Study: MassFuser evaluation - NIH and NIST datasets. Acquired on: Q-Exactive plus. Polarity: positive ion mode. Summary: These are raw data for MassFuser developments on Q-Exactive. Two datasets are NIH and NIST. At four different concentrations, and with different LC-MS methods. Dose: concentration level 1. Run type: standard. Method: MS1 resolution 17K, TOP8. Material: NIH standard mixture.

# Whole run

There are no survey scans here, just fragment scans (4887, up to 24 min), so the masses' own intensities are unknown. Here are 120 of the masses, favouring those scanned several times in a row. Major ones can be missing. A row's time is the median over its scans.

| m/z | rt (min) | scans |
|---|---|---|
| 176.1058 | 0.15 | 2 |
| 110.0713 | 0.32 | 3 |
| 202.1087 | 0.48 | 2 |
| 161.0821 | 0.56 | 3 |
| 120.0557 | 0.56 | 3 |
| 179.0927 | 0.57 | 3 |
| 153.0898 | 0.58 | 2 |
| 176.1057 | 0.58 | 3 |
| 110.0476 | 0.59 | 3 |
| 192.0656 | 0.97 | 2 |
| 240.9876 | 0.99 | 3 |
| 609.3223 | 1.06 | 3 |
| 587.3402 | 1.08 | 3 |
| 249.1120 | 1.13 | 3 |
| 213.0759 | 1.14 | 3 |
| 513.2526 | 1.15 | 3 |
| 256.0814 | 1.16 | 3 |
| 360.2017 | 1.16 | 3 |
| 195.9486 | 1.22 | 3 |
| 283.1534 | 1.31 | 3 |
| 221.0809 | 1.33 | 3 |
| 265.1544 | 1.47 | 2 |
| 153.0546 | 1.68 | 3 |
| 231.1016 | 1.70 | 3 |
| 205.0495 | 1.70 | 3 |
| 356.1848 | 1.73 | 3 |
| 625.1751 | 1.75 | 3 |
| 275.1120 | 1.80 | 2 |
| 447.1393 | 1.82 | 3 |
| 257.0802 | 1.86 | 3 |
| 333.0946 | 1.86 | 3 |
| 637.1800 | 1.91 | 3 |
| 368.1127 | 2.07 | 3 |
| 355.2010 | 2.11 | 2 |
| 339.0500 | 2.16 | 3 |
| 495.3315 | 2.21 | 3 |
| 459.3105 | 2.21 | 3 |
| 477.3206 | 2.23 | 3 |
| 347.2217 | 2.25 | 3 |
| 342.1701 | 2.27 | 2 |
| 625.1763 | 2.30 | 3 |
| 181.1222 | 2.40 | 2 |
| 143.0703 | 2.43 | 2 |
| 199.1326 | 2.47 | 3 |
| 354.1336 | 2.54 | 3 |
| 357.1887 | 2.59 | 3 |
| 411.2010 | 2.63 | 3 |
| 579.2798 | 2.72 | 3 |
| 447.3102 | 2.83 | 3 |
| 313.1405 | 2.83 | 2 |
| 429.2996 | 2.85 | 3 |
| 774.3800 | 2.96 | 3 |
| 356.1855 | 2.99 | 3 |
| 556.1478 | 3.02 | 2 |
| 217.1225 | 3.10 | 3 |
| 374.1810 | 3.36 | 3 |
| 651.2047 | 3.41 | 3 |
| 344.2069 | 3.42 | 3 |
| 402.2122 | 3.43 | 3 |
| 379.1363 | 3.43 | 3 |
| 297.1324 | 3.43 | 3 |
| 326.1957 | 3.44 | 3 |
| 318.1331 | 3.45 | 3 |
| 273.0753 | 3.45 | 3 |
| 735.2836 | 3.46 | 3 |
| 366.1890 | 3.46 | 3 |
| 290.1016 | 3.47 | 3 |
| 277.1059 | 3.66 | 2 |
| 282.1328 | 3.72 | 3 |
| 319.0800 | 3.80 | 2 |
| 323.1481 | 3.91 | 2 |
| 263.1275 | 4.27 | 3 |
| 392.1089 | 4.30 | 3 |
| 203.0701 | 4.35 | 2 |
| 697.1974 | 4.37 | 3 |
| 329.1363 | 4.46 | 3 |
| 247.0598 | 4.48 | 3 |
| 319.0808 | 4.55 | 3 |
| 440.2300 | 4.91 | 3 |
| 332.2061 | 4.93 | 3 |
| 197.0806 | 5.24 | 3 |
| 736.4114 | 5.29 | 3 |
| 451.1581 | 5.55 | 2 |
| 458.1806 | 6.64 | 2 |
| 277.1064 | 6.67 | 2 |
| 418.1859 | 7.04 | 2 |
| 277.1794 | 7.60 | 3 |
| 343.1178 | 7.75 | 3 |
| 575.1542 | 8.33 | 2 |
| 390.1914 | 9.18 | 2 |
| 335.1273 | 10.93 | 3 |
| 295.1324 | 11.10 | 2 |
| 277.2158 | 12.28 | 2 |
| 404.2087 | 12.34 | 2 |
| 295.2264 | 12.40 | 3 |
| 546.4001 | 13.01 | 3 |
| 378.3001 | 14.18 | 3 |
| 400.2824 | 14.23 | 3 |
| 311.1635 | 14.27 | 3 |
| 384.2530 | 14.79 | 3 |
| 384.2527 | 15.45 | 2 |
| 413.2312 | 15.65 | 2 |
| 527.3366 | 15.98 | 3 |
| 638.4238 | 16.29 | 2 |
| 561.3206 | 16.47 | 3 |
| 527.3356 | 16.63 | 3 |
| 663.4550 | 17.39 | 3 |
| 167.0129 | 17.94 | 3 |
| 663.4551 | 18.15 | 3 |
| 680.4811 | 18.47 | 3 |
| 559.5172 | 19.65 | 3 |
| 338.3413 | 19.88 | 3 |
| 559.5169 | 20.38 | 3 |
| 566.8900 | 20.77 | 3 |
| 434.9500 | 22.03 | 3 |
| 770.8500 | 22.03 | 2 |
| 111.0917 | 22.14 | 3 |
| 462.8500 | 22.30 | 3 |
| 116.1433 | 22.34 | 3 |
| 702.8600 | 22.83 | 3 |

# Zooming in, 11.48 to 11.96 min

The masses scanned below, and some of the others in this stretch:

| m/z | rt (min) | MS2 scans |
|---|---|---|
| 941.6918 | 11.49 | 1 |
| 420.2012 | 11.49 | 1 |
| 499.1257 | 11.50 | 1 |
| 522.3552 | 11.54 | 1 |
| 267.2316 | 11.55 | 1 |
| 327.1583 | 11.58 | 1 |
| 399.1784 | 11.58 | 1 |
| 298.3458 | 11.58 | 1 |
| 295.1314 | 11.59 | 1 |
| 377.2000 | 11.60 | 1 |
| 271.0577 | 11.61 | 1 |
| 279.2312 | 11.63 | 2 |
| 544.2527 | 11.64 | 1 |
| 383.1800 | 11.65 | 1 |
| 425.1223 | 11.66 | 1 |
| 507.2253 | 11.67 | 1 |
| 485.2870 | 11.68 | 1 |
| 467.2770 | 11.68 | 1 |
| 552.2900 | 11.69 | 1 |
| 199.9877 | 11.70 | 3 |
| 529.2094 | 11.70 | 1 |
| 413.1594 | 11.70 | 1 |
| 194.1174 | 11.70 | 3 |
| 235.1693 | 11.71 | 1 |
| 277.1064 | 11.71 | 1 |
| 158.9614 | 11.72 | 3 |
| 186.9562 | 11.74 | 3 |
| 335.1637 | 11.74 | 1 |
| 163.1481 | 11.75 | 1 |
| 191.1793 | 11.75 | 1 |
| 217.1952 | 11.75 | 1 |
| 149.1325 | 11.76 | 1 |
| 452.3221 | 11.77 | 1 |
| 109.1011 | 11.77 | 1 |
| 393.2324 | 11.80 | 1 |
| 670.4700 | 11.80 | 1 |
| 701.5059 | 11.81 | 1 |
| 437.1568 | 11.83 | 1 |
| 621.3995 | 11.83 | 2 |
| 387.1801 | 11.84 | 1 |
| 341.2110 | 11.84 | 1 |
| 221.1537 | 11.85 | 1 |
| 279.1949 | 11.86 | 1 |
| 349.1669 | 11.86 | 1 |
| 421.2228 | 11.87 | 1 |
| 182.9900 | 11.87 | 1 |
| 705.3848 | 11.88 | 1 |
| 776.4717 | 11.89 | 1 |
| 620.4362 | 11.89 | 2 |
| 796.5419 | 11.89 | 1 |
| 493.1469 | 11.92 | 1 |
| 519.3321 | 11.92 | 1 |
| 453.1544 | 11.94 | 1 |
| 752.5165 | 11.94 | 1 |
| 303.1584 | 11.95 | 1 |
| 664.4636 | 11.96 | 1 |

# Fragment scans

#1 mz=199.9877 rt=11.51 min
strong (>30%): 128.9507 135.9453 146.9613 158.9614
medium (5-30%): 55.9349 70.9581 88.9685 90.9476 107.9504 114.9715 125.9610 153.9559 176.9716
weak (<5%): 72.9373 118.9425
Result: Likely inorganic or metal-containing ion. Estimated probability 0.80.

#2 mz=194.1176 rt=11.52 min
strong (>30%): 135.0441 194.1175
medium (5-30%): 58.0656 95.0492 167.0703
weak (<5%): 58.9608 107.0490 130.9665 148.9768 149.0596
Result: Tentatively (4-carboxyphenyl)methyl-trimethylazanium, C[N+](C)(C)Cc1ccc(C(=O)O)cc1 (C11H16NO2, [M]+). Estimated probability 0.55.
Structure candidates for C11H16NO2 [M]+, most likely first: (4-carboxyphenyl)methyl-trimethylazanium, C[N+](C)(C)Cc1ccc(C(=O)O)cc1, p=0.55; (3-carboxyphenyl)methyl-trimethylazanium, C[N+](C)(C)Cc1cccc(C(=O)O)c1, p=0.06; something else, p=0.39
Peaks: m/z 58.0656 C3H8N+; m/z 95.0492 C6H7O+ loss of C5H9NO; m/z 107.0490 C7H7O+ loss of C4H9NO; m/z 135.0441 C8H7O2+ loss of C3H9N; m/z 149.0596 C9H9O2+ loss of C2H7N; m/z 194.1175 C11H16NO2+ (precursor)

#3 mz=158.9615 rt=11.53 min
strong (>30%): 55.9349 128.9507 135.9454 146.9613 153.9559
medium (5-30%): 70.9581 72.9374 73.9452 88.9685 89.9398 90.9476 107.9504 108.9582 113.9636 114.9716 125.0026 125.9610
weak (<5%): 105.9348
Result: Likely salt cluster ion. Estimated probability 0.80.

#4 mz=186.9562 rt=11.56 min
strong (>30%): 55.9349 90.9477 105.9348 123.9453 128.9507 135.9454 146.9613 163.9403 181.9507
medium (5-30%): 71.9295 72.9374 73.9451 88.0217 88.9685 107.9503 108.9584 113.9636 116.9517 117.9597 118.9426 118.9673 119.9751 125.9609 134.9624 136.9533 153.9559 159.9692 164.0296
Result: Likely inorganic or metal-containing ion. Estimated probability 0.80.

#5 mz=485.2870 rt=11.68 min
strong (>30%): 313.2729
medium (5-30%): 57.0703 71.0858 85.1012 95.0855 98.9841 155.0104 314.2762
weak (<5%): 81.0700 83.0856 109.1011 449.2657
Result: Tentative: LPG 16:0 (C22H45O9P, [M+H]+). The spectrum gives chain length, not branching or attachment site.
Peaks: m/z 109.1011 C8H13+; m/z 155.0104 C3H8O5P+; m/z 313.2729 C19H37O3+; m/z 449.2657 C22H42O7P+ loss of 2 H2O

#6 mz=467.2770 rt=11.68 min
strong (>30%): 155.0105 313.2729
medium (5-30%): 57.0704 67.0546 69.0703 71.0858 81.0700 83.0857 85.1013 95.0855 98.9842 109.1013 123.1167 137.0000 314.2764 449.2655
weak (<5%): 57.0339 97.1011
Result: Comes out with scan 5, and together they fit one molecule, C22H45O9P, as [M+H]+ there and [M+H-H2O]+ here. So this ion is probably C22H44O8P+.
Peaks: m/z 57.0339 C3H5O+; m/z 57.0704 C4H9+; m/z 67.0546 C5H7+; m/z 69.0703 C5H9+; m/z 71.0858 C5H11+; m/z 81.0700 C6H9+; m/z 83.0857 C6H11+; m/z 85.1013 C6H13+; m/z 95.0855 C7H11+; m/z 97.1011 C7H13+; m/z 98.9842 H4O4P+; m/z 109.1013 C8H13+; m/z 123.1167 C9H15+; m/z 137.0000 C3H6O4P+; m/z 155.0105 C3H8O5P+; m/z 313.2729 C19H37O3+; m/z 449.2655 C22H42O7P+ loss of H2O

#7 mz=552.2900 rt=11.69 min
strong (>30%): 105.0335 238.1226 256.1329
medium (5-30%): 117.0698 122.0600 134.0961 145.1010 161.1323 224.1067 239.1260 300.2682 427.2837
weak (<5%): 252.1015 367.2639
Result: Small ions: 161.1323 C12H17+, 145.1010 C11H13+, 134.0961 C9H12N+, 117.0698 C9H9+.

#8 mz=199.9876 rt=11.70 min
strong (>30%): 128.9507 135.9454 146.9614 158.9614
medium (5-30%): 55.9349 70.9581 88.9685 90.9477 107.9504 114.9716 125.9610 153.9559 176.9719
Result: Likely inorganic or metal-containing ion. Estimated probability 0.80.

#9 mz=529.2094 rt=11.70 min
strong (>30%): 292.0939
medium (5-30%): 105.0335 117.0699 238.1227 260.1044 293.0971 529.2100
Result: Level 2: Asperphenamate | C32H30N2O4 | [M+Na]+ | O=C(NC(COC(=O)C(Cc1ccccc1)NC(=O)c1ccccc1)Cc1ccccc1)c1ccccc1 A positional isomer or stereoisomer could give the same spectrum. Class: Organic acids and derivatives / Carboxylic acids and derivatives.
Peaks: m/z 105.0335 C7H5O+ benzoyl; m/z 117.0699 C9H9+; m/z 238.1227 C16H16NO+; m/z 260.1044 C16H15NNaO+; m/z 292.0939 C16H15NNaO3+; m/z 529.2100 C32H30N2NaO4+ (precursor)

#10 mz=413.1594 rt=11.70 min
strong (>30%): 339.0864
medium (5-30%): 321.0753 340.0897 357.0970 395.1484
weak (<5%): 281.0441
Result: Ion C23H25O7+, likely [M+H]+ of C23H24O7; structure open. Estimated probability 0.79. Class: Benzopyrans.
Peaks: m/z 281.0441 C16H9O5+; m/z 339.0864 C19H15O6+ loss of C4H10O; m/z 357.0970 C19H17O7+ loss of C4H8; m/z 395.1484 C23H23O6+ loss of H2O

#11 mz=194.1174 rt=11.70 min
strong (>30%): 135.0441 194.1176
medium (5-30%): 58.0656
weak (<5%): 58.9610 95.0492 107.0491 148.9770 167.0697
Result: Tentatively (4-carboxyphenyl)methyl-trimethylazanium, C[N+](C)(C)Cc1ccc(C(=O)O)cc1 (C11H16NO2, [M]+). Estimated probability 0.56.
Structure candidates for C11H16NO2 [M]+, most likely first: (4-carboxyphenyl)methyl-trimethylazanium, C[N+](C)(C)Cc1ccc(C(=O)O)cc1, p=0.56; (3-carboxyphenyl)methyl-trimethylazanium, C[N+](C)(C)Cc1cccc(C(=O)O)c1, p=0.06; something else, p=0.38
Peaks: m/z 58.0656 C3H8N+; m/z 95.0492 C6H7O+ loss of C5H9NO; m/z 107.0491 C7H7O+ loss of C4H9NO; m/z 135.0441 C8H7O2+ loss of C3H9N; m/z 194.1176 C11H16NO2+ (precursor)

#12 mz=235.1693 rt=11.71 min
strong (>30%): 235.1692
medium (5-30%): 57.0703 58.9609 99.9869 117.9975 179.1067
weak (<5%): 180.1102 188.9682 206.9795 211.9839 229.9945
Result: Ion C15H23O2+, likely [M+H]+ of C15H22O2; structure open. Estimated probability 0.83.
Structure candidates for C15H22O2 [M+H]+, most likely first: Petasol, C=C(C)C1CC2(C)C(=CC1=O)CCC(O)C2C, p=0.13; 3,5-Ditert-butyl-4-hydroxybenzaldehyde, CC(C)(C)c1cc(C=O)cc(C(C)(C)C)c1O, p=0.13; 3,5-Di-tert-butylsalicylaldehyde, CC(C)(C)c1cc(C=O)c(O)c(C(C)(C)C)c1, p=0.03; something else, p=0.71
Peaks: m/z 57.0703 C4H9+; m/z 179.1067 C11H15O2+ loss of C4H8; m/z 235.1692 C15H23O2+ (precursor)

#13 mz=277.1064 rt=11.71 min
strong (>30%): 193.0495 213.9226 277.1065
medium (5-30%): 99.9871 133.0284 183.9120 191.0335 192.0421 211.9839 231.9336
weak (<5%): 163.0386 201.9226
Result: Tentatively 7-[(3,3-dimethyloxiran-2-yl)methoxy]-6-methoxychromen-2-one, COc1cc2ccc(=O)oc2cc1OCC1OC1(C)C or a related isomer (C15H16O5, [M+H]+). Estimated probability 0.58. Class: Coumarins and derivatives.
Peaks: m/z 133.0284 C8H5O2+; m/z 163.0386 C9H7O3+; m/z 191.0335 C10H7O4+ loss of C5H10O; m/z 193.0495 C10H9O4+ loss of C5H8O; m/z 277.1065 C15H17O5+ (precursor)

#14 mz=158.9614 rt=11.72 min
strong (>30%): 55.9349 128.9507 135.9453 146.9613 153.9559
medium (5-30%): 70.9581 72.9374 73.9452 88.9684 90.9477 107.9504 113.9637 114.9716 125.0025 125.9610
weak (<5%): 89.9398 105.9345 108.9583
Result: Likely salt cluster ion. Estimated probability 0.80.

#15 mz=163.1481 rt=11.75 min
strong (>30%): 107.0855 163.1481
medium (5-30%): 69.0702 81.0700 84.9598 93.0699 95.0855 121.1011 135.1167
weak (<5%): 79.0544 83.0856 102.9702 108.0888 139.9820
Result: Ion formula C12H19+; adduct and structure open. Estimated probability 1.00.
Peaks: m/z 69.0702 C5H9+ loss of C7H10; m/z 79.0544 C6H7+ loss of C6H12; m/z 81.0700 C6H9+ loss of C6H10; m/z 83.0856 C6H11+ loss of C6H8; m/z 93.0699 C7H9+ loss of C5H10; m/z 95.0855 C7H11+ loss of C5H8; m/z 107.0855 C8H11+ loss of C4H8; m/z 121.1011 C9H13+ loss of C3H6; m/z 135.1167 C10H15+ loss of C2H4; m/z 163.1481 C12H19+ (precursor)

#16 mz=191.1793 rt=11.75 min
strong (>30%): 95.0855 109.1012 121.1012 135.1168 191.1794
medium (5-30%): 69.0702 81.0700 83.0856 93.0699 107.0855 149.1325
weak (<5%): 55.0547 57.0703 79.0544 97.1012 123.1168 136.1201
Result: Ion formula C14H23+; adduct and structure open. Estimated probability 1.00.
Peaks: m/z 55.0547 C4H7+; m/z 57.0703 C4H9+; m/z 69.0702 C5H9+; m/z 79.0544 C6H7+; m/z 81.0700 C6H9+; m/z 83.0856 C6H11+; m/z 93.0699 C7H9+ loss of C7H14; m/z 95.0855 C7H11+ loss of C7H12; m/z 97.1012 C7H13+ loss of C7H10; m/z 107.0855 C8H11+ loss of C6H12; m/z 109.1012 C8H13+ loss of C6H10; m/z 121.1012 C9H13+ loss of C5H10; m/z 123.1168 C9H15+ loss of C5H8; m/z 135.1168 C10H15+ loss of C4H8; m/z 149.1325 C11H17+ loss of C3H6; m/z 191.1794 C14H23+ (precursor)

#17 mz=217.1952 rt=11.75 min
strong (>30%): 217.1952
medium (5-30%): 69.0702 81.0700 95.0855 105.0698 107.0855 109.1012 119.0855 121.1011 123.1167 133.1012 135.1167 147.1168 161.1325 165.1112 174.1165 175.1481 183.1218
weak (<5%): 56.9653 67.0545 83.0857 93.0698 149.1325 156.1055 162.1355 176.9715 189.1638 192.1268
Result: Ion formula C16H25+; adduct and structure open. Estimated probability 1.00.
Peaks: m/z 67.0545 C5H7+; m/z 69.0702 C5H9+; m/z 81.0700 C6H9+; m/z 83.0857 C6H11+; m/z 93.0698 C7H9+; m/z 95.0855 C7H11+; m/z 105.0698 C8H9+; m/z 107.0855 C8H11+; m/z 109.1012 C8H13+; m/z 119.0855 C9H11+ loss of C7H14; m/z 121.1011 C9H13+ loss of C7H12; m/z 123.1167 C9H15+ loss of C7H10; m/z 133.1012 C10H13+ loss of C6H12; m/z 135.1167 C10H15+ loss of C6H10; m/z 147.1168 C11H15+ loss of C5H10; m/z 149.1325 C11H17+ loss of C5H8; m/z 161.1325 C12H17+ loss of C4H8; m/z 175.1481 C13H19+ loss of C3H6; m/z 189.1638 C14H21+ loss of C2H4; m/z 217.1952 C16H25+ (precursor)

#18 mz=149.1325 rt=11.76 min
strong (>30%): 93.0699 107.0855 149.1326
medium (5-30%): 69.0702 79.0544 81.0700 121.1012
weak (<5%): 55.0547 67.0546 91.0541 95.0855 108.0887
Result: Ion formula C11H17+; adduct and structure open. Estimated probability 1.00.
Peaks: m/z 55.0547 C4H7+ loss of C7H10; m/z 67.0546 C5H7+ loss of C6H10; m/z 69.0702 C5H9+ loss of C6H8; m/z 79.0544 C6H7+ loss of C5H10; m/z 81.0700 C6H9+ loss of C5H8; m/z 91.0541 C7H7+ loss of C4H10; m/z 93.0699 C7H9+ loss of C4H8; m/z 95.0855 C7H11+ loss of C4H6; m/z 107.0855 C8H11+ loss of C3H6; m/z 121.1012 C9H13+ loss of C2H4; m/z 149.1326 C11H17+ (precursor)

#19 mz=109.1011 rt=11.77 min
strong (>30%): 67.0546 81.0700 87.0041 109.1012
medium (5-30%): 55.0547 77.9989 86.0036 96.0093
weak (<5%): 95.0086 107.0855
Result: Best ion formula, uncertain: C8H13+. May be an in-source fragment. Estimated probability 0.85.
Peaks: m/z 55.0547 C4H7+ loss of C4H6; m/z 67.0546 C5H7+ loss of C3H6; m/z 81.0700 C6H9+ loss of C2H4; m/z 109.1012 C8H13+ (precursor)

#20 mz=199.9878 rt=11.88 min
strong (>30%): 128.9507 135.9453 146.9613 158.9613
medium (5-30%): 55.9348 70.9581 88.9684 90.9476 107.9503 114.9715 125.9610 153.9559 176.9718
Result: Likely inorganic or metal-containing ion. Estimated probability 0.80.

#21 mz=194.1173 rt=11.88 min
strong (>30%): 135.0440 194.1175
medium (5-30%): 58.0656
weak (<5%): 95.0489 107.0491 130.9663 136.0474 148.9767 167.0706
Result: Tentatively (4-carboxyphenyl)methyl-trimethylazanium, C[N+](C)(C)Cc1ccc(C(=O)O)cc1 (C11H16NO2, [M]+). Estimated probability 0.55.
Structure candidates for C11H16NO2 [M]+, most likely first: (4-carboxyphenyl)methyl-trimethylazanium, C[N+](C)(C)Cc1ccc(C(=O)O)cc1, p=0.55; (3-carboxyphenyl)methyl-trimethylazanium, C[N+](C)(C)Cc1cccc(C(=O)O)c1, p=0.06; something else, p=0.39
Peaks: m/z 58.0656 C3H8N+; m/z 95.0489 C6H7O+ loss of C5H9NO; m/z 107.0491 C7H7O+ loss of C4H9NO; m/z 135.0440 C8H7O2+ loss of C3H9N; m/z 194.1175 C11H16NO2+ (precursor)

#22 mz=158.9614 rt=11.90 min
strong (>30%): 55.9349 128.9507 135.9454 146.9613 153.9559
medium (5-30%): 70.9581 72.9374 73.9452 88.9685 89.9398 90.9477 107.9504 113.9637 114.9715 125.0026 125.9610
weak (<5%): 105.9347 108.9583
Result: Likely salt cluster ion. Estimated probability 0.80.

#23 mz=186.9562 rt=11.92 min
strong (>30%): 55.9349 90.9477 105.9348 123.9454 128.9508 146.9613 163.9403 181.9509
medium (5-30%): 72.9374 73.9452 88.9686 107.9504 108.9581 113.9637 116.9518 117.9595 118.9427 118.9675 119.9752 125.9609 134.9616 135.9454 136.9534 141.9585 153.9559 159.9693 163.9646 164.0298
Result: Likely inorganic or metal-containing ion. Estimated probability 0.80.

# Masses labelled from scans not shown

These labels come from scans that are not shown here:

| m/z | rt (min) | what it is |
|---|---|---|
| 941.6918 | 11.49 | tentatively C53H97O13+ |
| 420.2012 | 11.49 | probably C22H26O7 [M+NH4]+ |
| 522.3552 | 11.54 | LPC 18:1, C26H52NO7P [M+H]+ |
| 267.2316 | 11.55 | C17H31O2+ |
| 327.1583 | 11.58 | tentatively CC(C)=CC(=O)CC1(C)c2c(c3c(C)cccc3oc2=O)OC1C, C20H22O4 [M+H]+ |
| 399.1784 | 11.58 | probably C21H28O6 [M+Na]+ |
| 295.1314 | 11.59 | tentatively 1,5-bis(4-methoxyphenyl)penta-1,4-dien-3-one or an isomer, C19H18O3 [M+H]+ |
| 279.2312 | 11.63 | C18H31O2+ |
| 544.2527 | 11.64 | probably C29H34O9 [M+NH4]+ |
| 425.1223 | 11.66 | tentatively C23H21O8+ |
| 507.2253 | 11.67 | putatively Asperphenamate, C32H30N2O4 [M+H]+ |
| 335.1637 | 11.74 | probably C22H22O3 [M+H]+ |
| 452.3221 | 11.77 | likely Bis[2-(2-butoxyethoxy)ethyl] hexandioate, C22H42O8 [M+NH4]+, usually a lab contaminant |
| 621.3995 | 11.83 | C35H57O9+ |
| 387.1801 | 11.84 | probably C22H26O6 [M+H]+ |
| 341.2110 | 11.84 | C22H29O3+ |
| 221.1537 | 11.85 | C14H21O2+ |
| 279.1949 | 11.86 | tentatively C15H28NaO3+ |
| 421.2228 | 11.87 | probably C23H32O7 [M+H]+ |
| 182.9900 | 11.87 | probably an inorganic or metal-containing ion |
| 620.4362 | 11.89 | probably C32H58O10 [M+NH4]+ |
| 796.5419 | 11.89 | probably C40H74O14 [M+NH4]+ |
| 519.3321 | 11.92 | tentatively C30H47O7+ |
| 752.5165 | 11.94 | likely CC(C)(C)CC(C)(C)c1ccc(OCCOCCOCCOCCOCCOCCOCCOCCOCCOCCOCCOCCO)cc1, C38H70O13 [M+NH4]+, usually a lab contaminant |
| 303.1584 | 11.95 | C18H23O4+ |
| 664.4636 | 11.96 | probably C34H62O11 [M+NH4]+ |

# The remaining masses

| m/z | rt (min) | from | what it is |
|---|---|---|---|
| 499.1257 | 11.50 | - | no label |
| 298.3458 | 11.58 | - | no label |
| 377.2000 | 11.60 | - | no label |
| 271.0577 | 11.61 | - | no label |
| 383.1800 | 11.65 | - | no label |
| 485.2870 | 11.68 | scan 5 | tentatively LPG 16:0 or an isomer, C22H45O9P [M+H]+ |
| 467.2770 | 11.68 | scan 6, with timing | probably [M+H-H2O]+ of the molecule that gives 485.2870 (tentatively LPG 16:0 or an isomer) |
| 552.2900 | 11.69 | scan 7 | no label |
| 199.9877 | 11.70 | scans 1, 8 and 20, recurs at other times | probably an inorganic or metal-containing ion (perhaps background, or a peak's tail) |
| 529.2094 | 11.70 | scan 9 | putatively Asperphenamate, C32H30N2O4 [M+Na]+ |
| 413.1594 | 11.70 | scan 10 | probably C23H24O7 [M+H]+ |
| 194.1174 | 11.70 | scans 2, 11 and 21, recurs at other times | tentatively (4-carboxyphenyl)methyl-trimethylazanium, C11H16NO2 [M]+, usually a lab contaminant (perhaps background, or a peak's tail) |
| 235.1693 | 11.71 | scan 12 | probably C15H22O2 [M+H]+ |
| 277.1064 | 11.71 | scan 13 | tentatively 7-[(3,3-dimethyloxiran-2-yl)methoxy]-6-methoxychromen-2-one or an isomer, C15H16O5 [M+H]+ |
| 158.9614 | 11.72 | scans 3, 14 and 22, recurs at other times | probably a salt cluster ion (perhaps background, or a peak's tail) |
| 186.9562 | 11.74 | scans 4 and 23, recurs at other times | probably an inorganic or metal-containing ion (perhaps background, or a peak's tail) |
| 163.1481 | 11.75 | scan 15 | C12H19+ |
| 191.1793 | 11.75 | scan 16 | C14H23+ |
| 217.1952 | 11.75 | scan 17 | C16H25+ |
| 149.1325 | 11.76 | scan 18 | C11H17+ |
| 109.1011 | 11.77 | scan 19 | tentatively C8H13+ |
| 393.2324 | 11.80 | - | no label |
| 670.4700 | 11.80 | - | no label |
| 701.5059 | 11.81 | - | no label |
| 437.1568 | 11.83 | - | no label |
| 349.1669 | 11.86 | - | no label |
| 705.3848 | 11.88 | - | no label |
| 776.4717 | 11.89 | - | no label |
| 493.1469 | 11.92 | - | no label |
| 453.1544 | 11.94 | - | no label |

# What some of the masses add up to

- At 11.68 min, 2 masses probably come from one molecule, tentatively LPG 16:0 or an isomer (C22H45O9P): 485.2870 [M+H]+ and 467.2770 [M+H-H2O]+.